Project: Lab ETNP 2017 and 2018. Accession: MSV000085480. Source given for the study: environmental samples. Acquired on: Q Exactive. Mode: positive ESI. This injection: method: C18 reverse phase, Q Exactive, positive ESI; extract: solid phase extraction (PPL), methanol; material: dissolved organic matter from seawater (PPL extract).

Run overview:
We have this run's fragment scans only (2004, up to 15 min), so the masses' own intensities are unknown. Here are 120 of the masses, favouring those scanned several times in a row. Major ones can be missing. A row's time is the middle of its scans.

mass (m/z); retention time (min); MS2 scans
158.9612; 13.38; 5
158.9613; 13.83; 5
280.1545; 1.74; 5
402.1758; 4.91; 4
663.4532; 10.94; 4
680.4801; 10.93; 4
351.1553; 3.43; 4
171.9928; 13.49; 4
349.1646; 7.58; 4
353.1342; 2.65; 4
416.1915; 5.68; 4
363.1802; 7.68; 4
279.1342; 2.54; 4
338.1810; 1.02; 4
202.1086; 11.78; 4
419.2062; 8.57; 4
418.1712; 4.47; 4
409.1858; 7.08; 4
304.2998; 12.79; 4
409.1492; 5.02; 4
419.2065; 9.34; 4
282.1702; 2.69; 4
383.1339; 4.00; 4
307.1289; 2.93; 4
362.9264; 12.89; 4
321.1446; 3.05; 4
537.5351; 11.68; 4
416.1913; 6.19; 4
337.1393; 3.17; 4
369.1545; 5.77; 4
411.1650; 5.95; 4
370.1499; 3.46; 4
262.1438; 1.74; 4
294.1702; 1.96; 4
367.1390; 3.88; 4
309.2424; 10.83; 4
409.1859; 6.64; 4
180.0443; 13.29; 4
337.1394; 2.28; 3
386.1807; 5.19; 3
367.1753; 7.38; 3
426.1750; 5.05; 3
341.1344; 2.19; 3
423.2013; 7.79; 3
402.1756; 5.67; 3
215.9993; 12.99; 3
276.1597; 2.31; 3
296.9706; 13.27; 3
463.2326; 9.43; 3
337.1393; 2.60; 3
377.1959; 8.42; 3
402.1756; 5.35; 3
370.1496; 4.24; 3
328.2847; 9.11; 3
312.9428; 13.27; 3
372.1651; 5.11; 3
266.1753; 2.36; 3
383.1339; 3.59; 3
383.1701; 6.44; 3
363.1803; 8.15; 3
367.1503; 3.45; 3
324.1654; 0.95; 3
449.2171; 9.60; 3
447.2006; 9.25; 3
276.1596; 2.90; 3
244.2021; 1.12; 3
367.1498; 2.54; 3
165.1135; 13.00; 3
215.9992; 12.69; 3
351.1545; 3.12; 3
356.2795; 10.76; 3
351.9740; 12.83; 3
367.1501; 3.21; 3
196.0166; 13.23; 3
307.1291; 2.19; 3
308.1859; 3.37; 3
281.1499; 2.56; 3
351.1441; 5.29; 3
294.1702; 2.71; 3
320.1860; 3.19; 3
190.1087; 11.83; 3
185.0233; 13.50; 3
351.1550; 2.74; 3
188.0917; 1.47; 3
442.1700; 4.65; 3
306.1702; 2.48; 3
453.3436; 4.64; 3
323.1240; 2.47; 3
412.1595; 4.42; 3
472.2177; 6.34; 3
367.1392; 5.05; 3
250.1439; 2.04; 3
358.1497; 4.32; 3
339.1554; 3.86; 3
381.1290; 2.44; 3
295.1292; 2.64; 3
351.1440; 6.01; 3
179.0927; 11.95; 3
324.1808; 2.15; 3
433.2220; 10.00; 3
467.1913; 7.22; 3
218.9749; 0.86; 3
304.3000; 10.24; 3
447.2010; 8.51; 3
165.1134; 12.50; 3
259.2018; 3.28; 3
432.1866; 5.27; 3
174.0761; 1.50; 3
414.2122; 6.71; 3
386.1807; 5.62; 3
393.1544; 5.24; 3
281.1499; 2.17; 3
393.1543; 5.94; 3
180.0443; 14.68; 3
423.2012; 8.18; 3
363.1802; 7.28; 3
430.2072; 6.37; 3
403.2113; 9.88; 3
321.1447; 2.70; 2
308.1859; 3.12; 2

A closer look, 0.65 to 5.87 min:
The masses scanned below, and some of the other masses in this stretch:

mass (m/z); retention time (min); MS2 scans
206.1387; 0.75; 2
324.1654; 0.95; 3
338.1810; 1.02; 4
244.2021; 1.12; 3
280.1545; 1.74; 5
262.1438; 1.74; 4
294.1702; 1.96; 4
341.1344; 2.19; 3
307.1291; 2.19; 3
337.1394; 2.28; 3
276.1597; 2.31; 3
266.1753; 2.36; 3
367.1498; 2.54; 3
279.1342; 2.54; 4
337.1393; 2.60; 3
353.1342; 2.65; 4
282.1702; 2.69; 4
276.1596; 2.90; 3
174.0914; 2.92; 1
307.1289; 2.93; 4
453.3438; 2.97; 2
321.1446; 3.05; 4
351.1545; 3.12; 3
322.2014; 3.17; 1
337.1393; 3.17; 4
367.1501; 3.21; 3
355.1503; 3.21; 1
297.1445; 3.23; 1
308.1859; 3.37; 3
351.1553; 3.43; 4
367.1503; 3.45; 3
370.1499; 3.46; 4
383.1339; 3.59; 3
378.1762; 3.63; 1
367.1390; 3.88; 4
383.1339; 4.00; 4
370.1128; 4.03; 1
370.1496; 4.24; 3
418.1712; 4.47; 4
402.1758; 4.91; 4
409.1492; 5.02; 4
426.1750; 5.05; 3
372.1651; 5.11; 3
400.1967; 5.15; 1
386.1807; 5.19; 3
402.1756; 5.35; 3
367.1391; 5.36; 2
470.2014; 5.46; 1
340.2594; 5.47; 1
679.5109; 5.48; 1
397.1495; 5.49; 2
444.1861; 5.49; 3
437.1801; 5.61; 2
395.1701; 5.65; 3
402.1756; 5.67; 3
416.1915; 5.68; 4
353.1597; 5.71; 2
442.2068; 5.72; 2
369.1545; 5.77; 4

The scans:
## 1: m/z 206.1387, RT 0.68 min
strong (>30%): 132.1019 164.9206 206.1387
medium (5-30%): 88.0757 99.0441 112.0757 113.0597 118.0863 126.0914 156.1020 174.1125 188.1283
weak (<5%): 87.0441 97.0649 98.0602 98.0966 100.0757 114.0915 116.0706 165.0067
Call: Likely formula C9H19NO4 ([M+H]+, ion C9H20NO4+). (p = 0.71).
Peak formulas, by exact mass: 88.0757: C4H10NO+; 99.0441: C5H7O2+; 100.0757: C5H10NO+; 112.0757: C6H10NO+; 113.0597: C6H9O2+; 114.0915: C6H12NO+ loss of C3H8O3; 116.0706: C5H10NO2+ loss of C4H10O2; 118.0863: C5H12NO2+ loss of C4H8O2; 126.0914: C7H12NO+; 132.1019: C6H14NO2+ loss of C3H6O2; 156.1020: C8H14NO2+; 174.1125: C8H16NO3+ loss of CH4O; 188.1283: C9H18NO3+ loss of H2O; 206.1387: precursor

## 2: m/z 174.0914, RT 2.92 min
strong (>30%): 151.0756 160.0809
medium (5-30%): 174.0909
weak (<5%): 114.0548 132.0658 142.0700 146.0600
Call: Tentative composition C11H12NO+. May be an in-source fragment. Some main peaks are unassigned, so the spectrum may be mixed.

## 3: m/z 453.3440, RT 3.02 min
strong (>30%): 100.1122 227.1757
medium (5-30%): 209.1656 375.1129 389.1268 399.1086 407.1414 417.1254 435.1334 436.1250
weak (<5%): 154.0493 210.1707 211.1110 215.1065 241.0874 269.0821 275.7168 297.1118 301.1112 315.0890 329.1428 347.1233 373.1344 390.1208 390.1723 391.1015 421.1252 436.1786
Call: Tentative composition C24H45N4O4+. This scan alone may not settle the call. (p = 0.88).
Peak formulas, by exact mass: 100.1122: C6H14N+; 209.1656: C12H21N2O+; 215.1065: C14H15O2+; 227.1757: C12H23N2O2+

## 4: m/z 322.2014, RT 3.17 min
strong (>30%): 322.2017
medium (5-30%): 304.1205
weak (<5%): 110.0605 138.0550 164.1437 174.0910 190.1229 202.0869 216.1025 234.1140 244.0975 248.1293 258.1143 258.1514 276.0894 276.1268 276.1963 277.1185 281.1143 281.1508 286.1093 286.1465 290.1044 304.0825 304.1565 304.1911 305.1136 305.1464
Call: Tentative composition C18H28NO4+.

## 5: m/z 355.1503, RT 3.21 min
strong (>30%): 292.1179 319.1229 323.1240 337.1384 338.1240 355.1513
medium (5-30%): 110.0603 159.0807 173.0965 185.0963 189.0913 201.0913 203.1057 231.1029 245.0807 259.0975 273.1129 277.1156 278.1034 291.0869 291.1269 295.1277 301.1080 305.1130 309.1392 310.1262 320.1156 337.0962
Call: The ion is C16H23N2O7+. Another ion of the same compound would help confirm this. (p = 0.97).
Peak formulas, by exact mass: 110.0603: C6H8NO+; 159.0807: C11H11O+; 173.0965: C12H13O+; 185.0963: C13H13O+; 189.0913: C12H13O2+; 201.0913: C13H13O2+; 245.0807: C14H13O4+; 259.0975: C15H15O4+; 278.1034: C14H16NO5+ loss of C2H7NO2; 291.0869: C15H15O6+; 292.1179: C15H18NO5+ loss of CH5NO2; 305.1130: C15H17N2O5+; 323.1240: C15H19N2O6+ loss of CH4O; 338.1240: C16H20NO7+ loss of NH3; 355.1513: precursor

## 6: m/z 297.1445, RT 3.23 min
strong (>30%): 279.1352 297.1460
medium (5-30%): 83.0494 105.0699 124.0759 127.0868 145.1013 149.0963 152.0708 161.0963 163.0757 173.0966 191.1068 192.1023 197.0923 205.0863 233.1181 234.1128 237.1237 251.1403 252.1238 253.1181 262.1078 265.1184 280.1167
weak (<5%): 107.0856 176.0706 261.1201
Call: Likely formula C14H20N2O5 ([M+H]+, ion C14H21N2O5+). (p = 0.71).
Structure candidates for C14H20N2O5 [M+H]+, most likely first: CC1(C)CC(=O)C(C=NC(CCC(N)=O)C(=O)O)=C(O)C1, p=0.40; none of these, p=0.60
Peak formulas, by exact mass: 83.0494: C5H7O+; 105.0699: C8H9+; 107.0856: C8H11+; 124.0759: C7H10NO+; 127.0868: C6H11N2O+; 145.1013: C11H13+; 149.0963: C10H13O+; 152.0708: C8H10NO2+; 161.0963: C11H13O+; 163.0757: C10H11O2+; 173.0966: C12H13O+; 176.0706: C10H10NO2+; 191.1068: C12H15O2+; 192.1023: C11H14NO2+; 197.0923: C9H13N2O3+; 205.0863: C12H13O3+ loss of C2H8N2O2; 234.1128: C13H16NO3+ loss of CH5NO2; 237.1237: C12H17N2O3+ loss of C2H4O2; 252.1238: C13H18NO4+ loss of CH3NO; 253.1181: C12H17N2O4+ loss of C2H4O; 262.1078: C14H16NO4+ loss of H2O + NH3; 265.1184: C13H17N2O4+ loss of CH4O; 297.1460: precursor

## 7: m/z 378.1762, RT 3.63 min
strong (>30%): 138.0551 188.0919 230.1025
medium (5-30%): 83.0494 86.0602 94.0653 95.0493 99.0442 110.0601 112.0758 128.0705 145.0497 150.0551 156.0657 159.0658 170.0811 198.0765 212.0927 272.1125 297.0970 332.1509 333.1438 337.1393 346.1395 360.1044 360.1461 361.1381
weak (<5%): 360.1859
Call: Tentative composition C16H28NO9+. (p = 0.75).
Peak formulas, by exact mass: 83.0494: C5H7O+; 86.0602: C4H8NO+; 94.0653: C6H8N+; 95.0493: C6H7O+; 99.0442: C5H7O2+; 110.0601: C6H8NO+; 112.0758: C6H10NO+; 128.0705: C6H10NO2+; 138.0551: C7H8NO2+; 145.0497: C6H9O4+; 150.0551: C8H8NO2+; 156.0657: C7H10NO3+; 159.0658: C7H11O4+; 170.0811: C8H12NO3+; 188.0919: C8H14NO4+; 198.0765: C9H12NO4+; 212.0927: C10H14NO4+; 230.1025: C10H16NO5+; 272.1125: C12H18NO6+; 297.0970: C14H17O7+

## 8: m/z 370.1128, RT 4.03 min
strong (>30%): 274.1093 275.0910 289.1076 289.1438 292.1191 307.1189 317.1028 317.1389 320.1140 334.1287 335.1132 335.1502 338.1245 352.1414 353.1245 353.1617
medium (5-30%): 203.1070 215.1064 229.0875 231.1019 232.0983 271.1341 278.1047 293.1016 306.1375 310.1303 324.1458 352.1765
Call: Likely calcium adduct ion: CaC16H26O5S+. (p = 0.51)

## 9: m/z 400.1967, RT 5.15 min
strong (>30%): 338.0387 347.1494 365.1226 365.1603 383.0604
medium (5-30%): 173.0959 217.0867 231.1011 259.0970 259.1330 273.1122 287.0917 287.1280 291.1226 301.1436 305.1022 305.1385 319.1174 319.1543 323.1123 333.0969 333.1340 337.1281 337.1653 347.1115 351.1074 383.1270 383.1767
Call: Likely formula C19H26O8 ([M+NH4]+, ion C19H30NO8+). (p = 0.98).
Peak formulas, by exact mass: 173.0959: C12H13O+; 217.0867: C13H13O3+; 259.1330: C16H19O3+; 273.1122: C16H17O4+; 287.0917: C16H15O5+; 287.1280: C17H19O4+; 291.1226: C16H19O5+; 301.1436: C18H21O4+; 305.1022: C16H17O6+; 305.1385: C17H21O5+; 319.1174: C17H19O6+; 319.1543: C18H23O5+; 323.1123: C16H19O7+; 333.1340: C18H21O6+; 337.1281: C17H21O7+; 337.1653: C18H25O6+ loss of CH5NO2; 347.1494: C19H23O6+ loss of 2 H2O + NH3; 365.1603: C19H25O7+ loss of H2O + NH3

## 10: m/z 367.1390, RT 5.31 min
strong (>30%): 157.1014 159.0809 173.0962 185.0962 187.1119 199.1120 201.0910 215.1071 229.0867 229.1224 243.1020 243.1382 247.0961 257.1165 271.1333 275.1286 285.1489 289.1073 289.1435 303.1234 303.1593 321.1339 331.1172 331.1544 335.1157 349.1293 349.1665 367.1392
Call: Likely formula C18H22O8 ([M+H]+, ion C18H23O8+). (p = 0.81).
Peak formulas, by exact mass: 157.1014: C12H13+; 159.0809: C11H11O+; 173.0962: C12H13O+; 185.0962: C13H13O+; 187.1119: C13H15O+; 199.1120: C14H15O+; 201.0910: C13H13O2+; 215.1071: C14H15O2+; 229.0867: C14H13O3+; 229.1224: C15H17O2+; 243.1020: C15H15O3+; 243.1382: C16H19O2+; 247.0961: C14H15O4+; 257.1165: C16H17O3+; 271.1333: C17H19O3+ loss of CH4O5; 275.1286: C16H19O4+ loss of C2H4O4; 289.1073: C16H17O5+ loss of C2H6O3; 289.1435: C17H21O4+ loss of CH2O4; 303.1234: C17H19O5+ loss of CH2O2 + H2O; 321.1339: C17H21O6+ loss of CH2O2; 331.1172: C18H19O6+ loss of 2 H2O; 349.1293: C18H21O7+ loss of H2O; 367.1392: precursor

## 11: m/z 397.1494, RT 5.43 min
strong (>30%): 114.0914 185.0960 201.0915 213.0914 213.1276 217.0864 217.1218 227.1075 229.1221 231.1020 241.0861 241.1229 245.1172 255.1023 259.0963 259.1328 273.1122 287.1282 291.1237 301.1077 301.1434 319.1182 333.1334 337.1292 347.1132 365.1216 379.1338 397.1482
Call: Likely formula C19H24O9 ([M+H]+, ion C19H25O9+). (p = 0.93).
Peak formulas, by exact mass: 185.0960: C13H13O+; 201.0915: C13H13O2+; 213.0914: C14H13O2+; 213.1276: C15H17O+; 217.0864: C13H13O3+; 217.1218: C14H17O2+; 227.1075: C15H15O2+; 229.1221: C15H17O2+; 231.1020: C14H15O3+; 241.1229: C16H17O2+; 245.1172: C15H17O3+; 255.1023: C16H15O3+; 259.0963: C15H15O4+; 259.1328: C16H19O3+; 273.1122: C16H17O4+; 287.1282: C17H19O4+; 291.1237: C16H19O5+; 301.1077: C17H17O5+; 301.1434: C18H21O4+ loss of CH4O5; 319.1182: C17H19O6+ loss of C2H6O3; 333.1334: C18H21O6+ loss of CH2O2 + H2O; 337.1292: C17H21O7+ loss of C2H4O2; 347.1132: C18H19O7+; 397.1482: precursor

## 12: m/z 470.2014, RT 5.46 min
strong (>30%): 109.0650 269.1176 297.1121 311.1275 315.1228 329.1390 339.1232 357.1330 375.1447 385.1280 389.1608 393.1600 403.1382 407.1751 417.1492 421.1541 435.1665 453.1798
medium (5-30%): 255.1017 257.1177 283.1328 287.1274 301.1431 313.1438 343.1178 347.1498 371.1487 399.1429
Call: Fragments with one fitting formula: 109.0650 C7H9O+. No formula scored well. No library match.

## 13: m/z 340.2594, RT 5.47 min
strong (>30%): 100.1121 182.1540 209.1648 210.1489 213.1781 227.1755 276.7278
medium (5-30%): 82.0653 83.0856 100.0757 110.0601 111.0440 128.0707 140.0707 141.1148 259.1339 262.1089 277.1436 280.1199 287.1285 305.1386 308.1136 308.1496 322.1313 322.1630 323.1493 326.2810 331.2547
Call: Tentative composition C18H34N3O3+. (p = 0.50).
Peak formulas, by exact mass: 82.0653: C5H8N+; 83.0856: C6H11+; 100.0757: C5H10NO+; 100.1121: C6H14N+; 110.0601: C6H8NO+; 111.0440: C6H7O2+; 128.0707: C6H10NO2+; 140.0707: C7H10NO2+; 182.1540: C11H20NO+; 209.1648: C12H21N2O+; 210.1489: C12H20NO2+; 227.1755: C12H23N2O2+

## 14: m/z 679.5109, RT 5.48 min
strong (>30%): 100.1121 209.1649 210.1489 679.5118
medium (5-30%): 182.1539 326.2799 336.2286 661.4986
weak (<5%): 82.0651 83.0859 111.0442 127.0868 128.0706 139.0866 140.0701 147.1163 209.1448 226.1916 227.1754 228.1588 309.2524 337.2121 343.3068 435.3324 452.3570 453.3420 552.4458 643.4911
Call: Tentatively O=C1CCCCC(=O)NCCCCCCNC(=O)CCCCC(=O)NCCCCCCNC(=O)CCCCC(=O)NCCCCCCN1 or a related isomer (C36H66N6O6, [M+H]+). (p = 0.51).
Structure candidates for C36H66N6O6 [M+H]+, most likely first: O=C1CCCCC(=O)NCCCCCCNC(=O)CCCCC(=O)NCCCCCCNC(=O)CCCCC(=O)NCCCCCCN1, p=0.35; none of these, p=0.65
Peak formulas, by exact mass: 83.0859: C6H11+; 100.1121: C6H14N+; 111.0442: C6H7O2+; 127.0868: C6H11N2O+; 128.0706: C6H10NO2+; 139.0866: C7H11N2O+; 182.1539: C11H20NO+; 209.1649: C12H21N2O+; 210.1489: C12H20NO2+; 226.1916: C12H24N3O+; 227.1754: C12H23N2O2+; 228.1588: C12H22NO3+; 326.2799: C18H36N3O2+; 336.2286: C18H30N3O3+; 337.2121: C18H29N2O4+; 343.3068: C18H39N4O2+; 435.3324: C24H43N4O3+; 643.4911: C36H63N6O4+ loss of 2 H2O; 679.5118: precursor

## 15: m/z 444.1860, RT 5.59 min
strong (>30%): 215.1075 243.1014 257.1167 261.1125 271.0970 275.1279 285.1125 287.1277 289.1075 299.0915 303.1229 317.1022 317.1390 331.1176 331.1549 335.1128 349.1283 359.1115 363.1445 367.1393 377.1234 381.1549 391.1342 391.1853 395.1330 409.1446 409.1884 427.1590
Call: Likely formula C20H26O10 ([M+NH4]+, ion C20H30NO10+). (p = 0.95).
Peak formulas, by exact mass: 215.1075: C14H15O2+; 243.1014: C15H15O3+; 261.1125: C15H17O4+; 275.1279: C16H19O4+; 285.1125: C17H17O4+; 287.1277: C17H19O4+; 299.0915: C17H15O5+; 303.1229: C17H19O5+; 317.1022: C17H17O6+; 317.1390: C18H21O5+; 331.1176: C18H19O6+; 331.1549: C19H23O5+; 335.1128: C17H19O7+; 349.1283: C18H21O7+; 359.1115: C19H19O7+; 363.1445: C19H23O7+; 367.1393: C18H23O8+ loss of C2H7NO2; 377.1234: C19H21O8+; 381.1549: C19H25O8+ loss of CH5NO2; 395.1330: C19H23O9+; 427.1590: C20H27O10+ loss of NH3

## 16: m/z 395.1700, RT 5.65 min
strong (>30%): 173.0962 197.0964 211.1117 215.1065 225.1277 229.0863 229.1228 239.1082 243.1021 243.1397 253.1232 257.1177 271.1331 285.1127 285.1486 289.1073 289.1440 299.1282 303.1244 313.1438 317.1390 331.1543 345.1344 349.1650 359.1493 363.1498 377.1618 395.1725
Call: Likely formula C20H26O8 ([M+H]+, ion C20H27O8+). (p = 0.97).
Peak formulas, by exact mass: 173.0962: C12H13O+; 197.0964: C14H13O+; 211.1117: C15H15O+; 215.1065: C14H15O2+; 225.1277: C16H17O+; 229.0863: C14H13O3+; 229.1228: C15H17O2+; 243.1021: C15H15O3+; 253.1232: C17H17O2+; 257.1177: C16H17O3+; 271.1331: C17H19O3+; 285.1127: C17H17O4+; 285.1486: C18H21O3+; 289.1073: C16H17O5+; 289.1440: C17H21O4+; 299.1282: C18H19O4+; 313.1438: C19H21O4+; 317.1390: C18H21O5+ loss of C2H6O3; 331.1543: C19H23O5+ loss of CH2O2 + H2O; 345.1344: C19H21O6+; 349.1650: C19H25O6+ loss of CH2O2; 359.1493: C20H23O6+ loss of 2 H2O; 395.1725: precursor

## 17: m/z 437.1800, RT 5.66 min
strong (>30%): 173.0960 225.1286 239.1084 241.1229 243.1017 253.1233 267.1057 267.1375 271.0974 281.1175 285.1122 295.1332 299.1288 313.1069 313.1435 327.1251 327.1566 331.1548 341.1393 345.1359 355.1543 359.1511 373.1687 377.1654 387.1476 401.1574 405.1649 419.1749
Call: Likely formula C22H28O9 ([M+H]+, ion C22H29O9+). This scan alone may not settle the call. (p = 0.85).
Peak formulas, by exact mass: 173.0960: C12H13O+; 241.1229: C16H17O2+; 243.1017: C15H15O3+; 253.1233: C17H17O2+; 267.1375: C18H19O2+; 271.0974: C16H15O4+; 285.1122: C17H17O4+; 295.1332: C19H19O3+; 299.1288: C18H19O4+; 313.1435: C19H21O4+; 331.1548: C19H23O5+; 341.1393: C20H21O5+; 355.1543: C21H23O5+

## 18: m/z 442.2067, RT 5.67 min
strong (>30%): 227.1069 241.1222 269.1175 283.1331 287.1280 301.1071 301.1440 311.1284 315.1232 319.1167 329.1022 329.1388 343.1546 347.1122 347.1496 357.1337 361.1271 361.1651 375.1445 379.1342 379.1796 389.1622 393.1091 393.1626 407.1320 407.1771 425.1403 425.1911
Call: Likely formula C21H28O9 ([M+NH4]+, ion C21H32NO9+).

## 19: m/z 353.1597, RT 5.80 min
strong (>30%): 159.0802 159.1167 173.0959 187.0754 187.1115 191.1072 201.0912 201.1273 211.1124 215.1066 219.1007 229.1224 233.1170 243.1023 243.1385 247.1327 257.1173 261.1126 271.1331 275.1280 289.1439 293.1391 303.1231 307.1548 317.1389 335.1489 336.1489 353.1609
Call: The ion is C18H25O7+. (p = 1.00).
Peak formulas, by exact mass: 159.0802: C11H11O+; 159.1167: C12H15+; 173.0959: C12H13O+; 187.0754: C12H11O2+; 187.1115: C13H15O+; 191.1072: C12H15O2+; 201.0912: C13H13O2+; 201.1273: C14H17O+; 211.1124: C15H15O+; 215.1066: C14H15O2+; 219.1007: C13H15O3+; 229.1224: C15H17O2+; 233.1170: C14H17O3+; 243.1023: C15H15O3+; 243.1385: C16H19O2+; 247.1327: C15H19O3+; 257.1173: C16H17O3+; 261.1126: C15H17O4+ loss of C3H8O3; 271.1331: C17H19O3+; 275.1280: C16H19O4+ loss of C2H6O3; 289.1439: C17H21O4+ loss of CH2O2 + H2O; 293.1391: C16H21O5+ loss of C2H4O2; 303.1231: C17H19O5+; 307.1548: C17H23O5+ loss of CH2O2; 317.1389: C18H21O5+ loss of 2 H2O; 335.1489: C18H23O6+ loss of H2O; 353.1609: precursor

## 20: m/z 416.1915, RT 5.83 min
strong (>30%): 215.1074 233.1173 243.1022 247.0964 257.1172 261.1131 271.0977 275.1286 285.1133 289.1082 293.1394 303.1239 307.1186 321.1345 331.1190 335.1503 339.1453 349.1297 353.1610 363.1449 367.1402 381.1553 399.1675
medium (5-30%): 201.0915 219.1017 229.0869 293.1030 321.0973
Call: Likely formula C19H26O9 ([M+NH4]+, ion C19H30NO9+). (p = 0.97).
Peak formulas, by exact mass: 201.0915: C13H13O2+; 215.1074: C14H15O2+; 219.1017: C13H15O3+; 233.1173: C14H17O3+; 257.1172: C16H17O3+; 275.1286: C16H19O4+; 293.1394: C16H21O5+; 307.1186: C16H19O6+; 321.0973: C16H17O7+; 321.1345: C17H21O6+; 363.1449: C19H23O7+ loss of 2 H2O + NH3; 367.1402: C18H23O8+; 381.1553: C19H25O8+ loss of H2O + NH3

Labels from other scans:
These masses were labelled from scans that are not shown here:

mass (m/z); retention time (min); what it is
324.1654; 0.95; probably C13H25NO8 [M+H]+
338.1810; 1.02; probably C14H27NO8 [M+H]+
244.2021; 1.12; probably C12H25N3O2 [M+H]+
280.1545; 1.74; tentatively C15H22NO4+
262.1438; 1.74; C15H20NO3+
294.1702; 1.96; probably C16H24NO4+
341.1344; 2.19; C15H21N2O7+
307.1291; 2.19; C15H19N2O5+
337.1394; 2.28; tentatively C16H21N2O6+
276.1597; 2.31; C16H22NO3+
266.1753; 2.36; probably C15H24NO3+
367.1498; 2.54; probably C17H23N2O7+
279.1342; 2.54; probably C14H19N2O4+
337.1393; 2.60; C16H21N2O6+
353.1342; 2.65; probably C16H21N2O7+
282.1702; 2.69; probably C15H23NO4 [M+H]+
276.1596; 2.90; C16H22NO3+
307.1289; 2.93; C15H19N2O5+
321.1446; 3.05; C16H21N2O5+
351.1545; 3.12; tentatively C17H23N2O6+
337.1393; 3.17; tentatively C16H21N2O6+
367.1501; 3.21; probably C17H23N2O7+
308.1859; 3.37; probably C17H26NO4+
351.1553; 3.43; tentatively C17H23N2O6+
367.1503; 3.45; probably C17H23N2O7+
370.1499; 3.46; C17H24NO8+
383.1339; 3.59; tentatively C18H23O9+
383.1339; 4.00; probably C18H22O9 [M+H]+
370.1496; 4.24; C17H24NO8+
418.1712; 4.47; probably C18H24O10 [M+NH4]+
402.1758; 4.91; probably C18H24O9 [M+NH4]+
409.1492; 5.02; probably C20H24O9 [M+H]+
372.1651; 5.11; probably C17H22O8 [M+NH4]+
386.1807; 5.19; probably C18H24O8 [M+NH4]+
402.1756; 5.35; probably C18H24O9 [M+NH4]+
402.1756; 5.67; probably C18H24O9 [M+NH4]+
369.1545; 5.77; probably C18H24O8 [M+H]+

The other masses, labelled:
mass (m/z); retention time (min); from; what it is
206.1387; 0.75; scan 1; probably C9H19NO4 [M+H]+
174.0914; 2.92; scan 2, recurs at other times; tentatively C11H12NO+ (the spectrum may be mixed) (perhaps background, or a peak's tail)
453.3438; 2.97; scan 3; tentatively C24H45N4O4+
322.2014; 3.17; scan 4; tentatively C18H28NO4+
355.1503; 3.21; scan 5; probably C16H23N2O7+
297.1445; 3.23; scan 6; probably C14H20N2O5 [M+H]+
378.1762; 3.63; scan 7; tentatively C16H28NO9+
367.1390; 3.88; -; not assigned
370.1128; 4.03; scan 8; probably a calcium adduct ion
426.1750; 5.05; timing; probably [M+NH4]+ of the molecule that gives 409.1492 (C20H24O9)
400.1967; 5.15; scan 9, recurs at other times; probably C19H26O8 [M+NH4]+ (perhaps background, or a peak's tail)
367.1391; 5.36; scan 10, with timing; probably [M+H-H2O]+ of the molecule that gives 402.1756 (C18H24O9)
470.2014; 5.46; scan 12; not assigned
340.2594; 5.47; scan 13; tentatively C18H34N3O3+
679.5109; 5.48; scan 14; tentatively O=C1CCCCC(=O)NCCCCCCNC(=O)CCCCC(=O)NCCCCCCNC(=O)CCCCC(=O)NCCCCCCN1 or an isomer, C36H66N6O6 [M+H]+, usually a lab contaminant
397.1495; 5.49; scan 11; probably C19H24O9 [M+H]+
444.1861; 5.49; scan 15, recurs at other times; probably C20H26O10 [M+NH4]+ (perhaps background, or a peak's tail)
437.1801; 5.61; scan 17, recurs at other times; probably C22H28O9 [M+H]+ (perhaps background, or a peak's tail)
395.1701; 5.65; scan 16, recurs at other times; probably C20H26O8 [M+H]+ (perhaps background, or a peak's tail)
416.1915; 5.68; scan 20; probably C19H26O9 [M+NH4]+
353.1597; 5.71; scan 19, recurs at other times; C18H25O7+ (perhaps background, or a peak's tail)
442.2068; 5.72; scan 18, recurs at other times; probably C21H28O9 [M+NH4]+ (perhaps background, or a peak's tail)

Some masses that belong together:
- At 5.02 min, 2 masses probably come from one molecule, C20H24O9: 409.1492 [M+H]+ and 426.1750 [M+NH4]+.
- At 5.35 min, 2 masses probably come from one molecule, C18H24O9: 402.1756 [M+NH4]+ and 367.1391 [M+H-H2O]+.